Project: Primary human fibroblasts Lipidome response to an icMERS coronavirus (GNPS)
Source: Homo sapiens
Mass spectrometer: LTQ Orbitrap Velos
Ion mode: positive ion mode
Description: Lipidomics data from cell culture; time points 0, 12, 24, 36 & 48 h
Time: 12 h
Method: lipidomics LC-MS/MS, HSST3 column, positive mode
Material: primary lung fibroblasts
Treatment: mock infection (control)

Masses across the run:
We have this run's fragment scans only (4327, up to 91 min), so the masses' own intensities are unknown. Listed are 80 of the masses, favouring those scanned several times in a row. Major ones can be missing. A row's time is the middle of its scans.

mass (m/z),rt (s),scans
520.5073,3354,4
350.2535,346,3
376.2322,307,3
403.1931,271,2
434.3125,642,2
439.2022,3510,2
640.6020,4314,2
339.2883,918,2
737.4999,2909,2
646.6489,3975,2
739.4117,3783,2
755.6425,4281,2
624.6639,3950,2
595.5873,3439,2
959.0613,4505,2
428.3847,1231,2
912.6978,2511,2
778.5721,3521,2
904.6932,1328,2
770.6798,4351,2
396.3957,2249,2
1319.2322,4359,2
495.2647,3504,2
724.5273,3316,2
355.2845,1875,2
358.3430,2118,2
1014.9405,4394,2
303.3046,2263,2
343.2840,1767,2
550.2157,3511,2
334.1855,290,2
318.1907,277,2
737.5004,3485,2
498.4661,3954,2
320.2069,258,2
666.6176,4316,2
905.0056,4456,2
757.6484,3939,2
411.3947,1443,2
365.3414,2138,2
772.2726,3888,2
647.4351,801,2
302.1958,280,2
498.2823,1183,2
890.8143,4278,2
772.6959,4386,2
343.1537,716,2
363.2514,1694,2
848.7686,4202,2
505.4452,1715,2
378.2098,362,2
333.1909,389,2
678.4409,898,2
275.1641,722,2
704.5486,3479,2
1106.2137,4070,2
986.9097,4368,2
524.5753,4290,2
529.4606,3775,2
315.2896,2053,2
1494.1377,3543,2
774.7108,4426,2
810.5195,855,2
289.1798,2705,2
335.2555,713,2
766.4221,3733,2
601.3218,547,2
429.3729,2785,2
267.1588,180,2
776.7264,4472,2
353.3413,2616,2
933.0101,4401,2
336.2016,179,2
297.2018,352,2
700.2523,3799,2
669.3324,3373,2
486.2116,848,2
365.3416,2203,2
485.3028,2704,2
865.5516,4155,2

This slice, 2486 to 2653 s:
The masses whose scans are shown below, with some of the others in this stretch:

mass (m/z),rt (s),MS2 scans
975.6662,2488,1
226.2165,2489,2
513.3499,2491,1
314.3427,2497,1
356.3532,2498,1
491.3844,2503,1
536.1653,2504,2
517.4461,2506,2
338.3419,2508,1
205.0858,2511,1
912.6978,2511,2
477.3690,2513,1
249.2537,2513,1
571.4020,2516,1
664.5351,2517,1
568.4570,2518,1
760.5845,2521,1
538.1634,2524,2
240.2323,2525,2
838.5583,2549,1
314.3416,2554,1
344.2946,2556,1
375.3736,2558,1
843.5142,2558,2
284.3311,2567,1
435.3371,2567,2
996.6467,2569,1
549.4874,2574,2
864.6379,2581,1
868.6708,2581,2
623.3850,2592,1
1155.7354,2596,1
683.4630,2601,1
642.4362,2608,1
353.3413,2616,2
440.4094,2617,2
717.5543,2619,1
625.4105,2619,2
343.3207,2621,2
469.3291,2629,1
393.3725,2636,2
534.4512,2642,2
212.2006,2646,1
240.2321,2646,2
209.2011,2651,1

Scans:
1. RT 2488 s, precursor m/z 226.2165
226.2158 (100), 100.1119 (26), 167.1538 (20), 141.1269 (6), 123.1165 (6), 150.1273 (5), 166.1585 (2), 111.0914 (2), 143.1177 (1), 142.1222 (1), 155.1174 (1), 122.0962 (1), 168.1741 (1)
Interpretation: Tentative composition C14H28NO+. This spectrum alone may not be enough to confirm it. (p = 0.84).
Peak formulas, by exact mass: 100.1119 C6H14N+; 122.0962 C8H12N+; 123.1165 C9H15+; 141.1269 C9H17O+; 142.1222 C8H16NO+; 166.1585 C11H20N+; 168.1741 C11H22N+; 226.2158 precursor

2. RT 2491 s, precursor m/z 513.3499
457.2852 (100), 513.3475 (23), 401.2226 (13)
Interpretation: Tentative composition C32H50O3P+. (p = 0.72).
Peak formulas, by exact mass: 401.2226 C24H34O3P+; 457.2852 C28H42O3P+; 513.3475 precursor
Ranked candidates for C32H49O3P [M+H]+: 0.12 CC(C)COp1oc2c(C(C)(C)C)cc(C(C)(C)C)cc2c2cc(C(C)(C)C)cc(C(C)(C)C)c2o1; 0.08 CCCCOp1oc2c(C(C)(C)C)cc(C(C)(C)C)cc2c2cc(C(C)(C)C)cc(C(C)(C)C)c2o1 (in silico); 0.04 CC(C)COp1oc2c(CC(C)C)cc(CC(C)C)cc2c2cc(CC(C)C)cc(CC(C)C)c2o1; 0.76 something else

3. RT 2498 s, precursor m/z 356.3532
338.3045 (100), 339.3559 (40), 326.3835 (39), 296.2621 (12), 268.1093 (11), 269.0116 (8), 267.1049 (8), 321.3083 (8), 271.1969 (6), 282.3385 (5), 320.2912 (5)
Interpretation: Tentative composition C22H46NO2+. This scan alone may not settle the call.

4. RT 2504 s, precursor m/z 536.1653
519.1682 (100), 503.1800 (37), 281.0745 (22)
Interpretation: Reads as siloxane background ion. This scan alone may not settle the call. (p = 0.93)

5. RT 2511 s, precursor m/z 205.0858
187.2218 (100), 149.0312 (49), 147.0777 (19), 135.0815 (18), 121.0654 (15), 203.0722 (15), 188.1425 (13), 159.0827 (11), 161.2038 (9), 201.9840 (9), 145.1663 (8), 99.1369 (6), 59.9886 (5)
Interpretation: Ion formula C12H13O3+; adduct and structure open. This scan alone may not settle the call. Much of the strong signal is not assigned to this ion.

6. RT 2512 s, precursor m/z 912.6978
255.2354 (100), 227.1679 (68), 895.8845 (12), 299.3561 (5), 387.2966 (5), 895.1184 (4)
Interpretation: Ion formula C48H98NO14+; adduct and structure open. This scan alone may not settle the call. Much of the strong signal is not assigned to this ion.

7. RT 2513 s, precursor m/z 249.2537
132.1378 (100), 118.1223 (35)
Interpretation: Small ions: 132.1378 C7H18NO+, 118.1223 C6H16NO+.

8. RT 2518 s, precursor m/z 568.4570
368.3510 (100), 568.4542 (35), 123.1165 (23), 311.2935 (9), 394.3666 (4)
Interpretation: C33H62NO6+; most likely C33H61NO6 as [M+H]+. No structure assigned. (p = 0.82).
Peak formulas, by exact mass: 123.1165 C9H15+; 311.2935 C20H39O2+; 368.3510 C23H46NO2+; 394.3666 C25H48NO2+; 568.4542 precursor
Ranked candidates for C33H61NO6 [M+H]+: 0.21 CCCCCCCCCCCCCCCCCC(=O)OCCN1C(C)(C)CC(OC(=O)CCC(=O)O)CC1(C)C (in silico); 0.79 something else

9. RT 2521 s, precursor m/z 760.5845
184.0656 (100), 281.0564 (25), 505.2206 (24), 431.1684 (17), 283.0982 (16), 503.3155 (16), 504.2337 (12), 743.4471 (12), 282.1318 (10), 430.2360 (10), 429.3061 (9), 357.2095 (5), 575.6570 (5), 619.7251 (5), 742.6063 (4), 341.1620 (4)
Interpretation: Probably PC 34:1, C42H82NO8P, as [M+H]+. (p = 0.73).
Peak formulas, by exact mass: 281.0564 C13H14O5P+; 282.1318 C14H20NO5+; 503.3155 C26H48O7P+

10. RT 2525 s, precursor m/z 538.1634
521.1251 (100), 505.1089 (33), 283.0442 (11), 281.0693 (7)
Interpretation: Tentative composition C29H29ClNO7+.

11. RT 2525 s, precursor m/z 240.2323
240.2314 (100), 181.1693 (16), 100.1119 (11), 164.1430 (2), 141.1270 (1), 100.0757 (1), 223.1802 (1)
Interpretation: Tentative composition C15H30NO+.

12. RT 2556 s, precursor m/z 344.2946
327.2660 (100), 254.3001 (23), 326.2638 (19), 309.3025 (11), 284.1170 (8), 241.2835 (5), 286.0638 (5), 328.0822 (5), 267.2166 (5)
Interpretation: Tentative composition C23H38NO+. (p = 0.59).
Peak formulas, by exact mass: 327.2660 C23H35O+

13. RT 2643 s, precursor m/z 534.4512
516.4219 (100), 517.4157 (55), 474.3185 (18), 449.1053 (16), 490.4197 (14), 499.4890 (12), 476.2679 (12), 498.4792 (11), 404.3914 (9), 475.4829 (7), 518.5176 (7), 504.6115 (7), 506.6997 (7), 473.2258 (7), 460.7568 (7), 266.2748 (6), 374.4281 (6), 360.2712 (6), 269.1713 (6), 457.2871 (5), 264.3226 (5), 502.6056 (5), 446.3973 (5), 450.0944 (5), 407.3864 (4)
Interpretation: Tentative composition C33H60NO4+. This scan alone may not settle the call.

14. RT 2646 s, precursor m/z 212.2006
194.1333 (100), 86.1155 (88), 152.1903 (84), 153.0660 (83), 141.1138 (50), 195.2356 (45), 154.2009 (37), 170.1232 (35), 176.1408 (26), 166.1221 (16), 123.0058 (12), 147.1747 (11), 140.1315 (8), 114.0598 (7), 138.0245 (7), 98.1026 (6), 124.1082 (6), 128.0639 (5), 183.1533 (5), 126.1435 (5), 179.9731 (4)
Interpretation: Tentative composition C13H26NO+. Much of the strong signal is not assigned to this ion.

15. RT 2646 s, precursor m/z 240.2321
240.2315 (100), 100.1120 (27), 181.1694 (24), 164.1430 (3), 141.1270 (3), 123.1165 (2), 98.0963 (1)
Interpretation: Tentative composition C15H30NO+. (p = 0.64).
Peak formulas, by exact mass: 98.0963 C6H12N+; 100.1120 C6H14N+; 123.1165 C9H15+; 141.1270 C9H17O+; 240.2315 precursor

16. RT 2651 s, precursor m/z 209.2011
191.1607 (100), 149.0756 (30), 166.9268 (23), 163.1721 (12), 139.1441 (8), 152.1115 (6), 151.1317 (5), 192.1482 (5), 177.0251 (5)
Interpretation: Tentative composition C13H25N2+. This scan alone may not settle the call. Much of the strong signal is not assigned to this ion.

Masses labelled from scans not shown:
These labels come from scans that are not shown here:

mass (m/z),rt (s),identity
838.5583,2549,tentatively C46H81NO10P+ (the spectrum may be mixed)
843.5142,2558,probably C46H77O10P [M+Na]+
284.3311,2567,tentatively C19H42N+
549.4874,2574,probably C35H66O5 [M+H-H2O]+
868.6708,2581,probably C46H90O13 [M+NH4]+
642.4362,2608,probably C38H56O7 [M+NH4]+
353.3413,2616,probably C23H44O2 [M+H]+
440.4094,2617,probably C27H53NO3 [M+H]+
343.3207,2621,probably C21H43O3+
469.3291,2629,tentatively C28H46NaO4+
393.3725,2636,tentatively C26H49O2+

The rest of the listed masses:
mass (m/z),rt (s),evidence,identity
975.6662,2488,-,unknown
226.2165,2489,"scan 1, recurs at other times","tentatively C14H28NO+ (perhaps background, or a peak's tail)"
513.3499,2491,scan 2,tentatively C32H50O3P+
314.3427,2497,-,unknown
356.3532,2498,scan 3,tentatively C22H46NO2+
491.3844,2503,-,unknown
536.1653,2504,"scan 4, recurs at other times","probably a siloxane background ion (perhaps background, or a peak's tail)"
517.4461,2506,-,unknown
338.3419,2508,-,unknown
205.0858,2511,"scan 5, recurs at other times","probably C12H13O3+ (the spectrum may be mixed) (perhaps background, or a peak's tail)"
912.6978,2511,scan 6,probably C48H98NO14+ (the spectrum may be mixed)
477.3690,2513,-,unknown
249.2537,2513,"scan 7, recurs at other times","unknown (perhaps background, or a peak's tail)"
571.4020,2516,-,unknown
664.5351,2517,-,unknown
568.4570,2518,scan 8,probably C33H61NO6 [M+H]+
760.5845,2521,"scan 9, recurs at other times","likely PC 34:1, C42H82NO8P [M+H]+ (perhaps background, or a peak's tail)"
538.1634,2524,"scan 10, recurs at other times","tentatively C29H29ClNO7+ (perhaps background, or a peak's tail)"
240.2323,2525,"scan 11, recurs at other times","tentatively C15H30NO+ (perhaps background, or a peak's tail)"
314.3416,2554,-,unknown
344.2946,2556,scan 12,tentatively C23H38NO+
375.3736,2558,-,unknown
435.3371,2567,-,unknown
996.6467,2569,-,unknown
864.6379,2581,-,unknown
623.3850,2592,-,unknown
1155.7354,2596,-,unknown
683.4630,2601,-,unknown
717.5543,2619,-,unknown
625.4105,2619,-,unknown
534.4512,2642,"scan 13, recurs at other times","tentatively C33H60NO4+ (perhaps background, or a peak's tail)"
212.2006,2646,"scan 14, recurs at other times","tentatively C13H26NO+ (the spectrum may be mixed) (perhaps background, or a peak's tail)"
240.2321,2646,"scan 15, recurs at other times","tentatively C15H30NO+ (perhaps background, or a peak's tail)"
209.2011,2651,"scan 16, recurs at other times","tentatively C13H25N2+ (the spectrum may be mixed) (perhaps background, or a peak's tail)"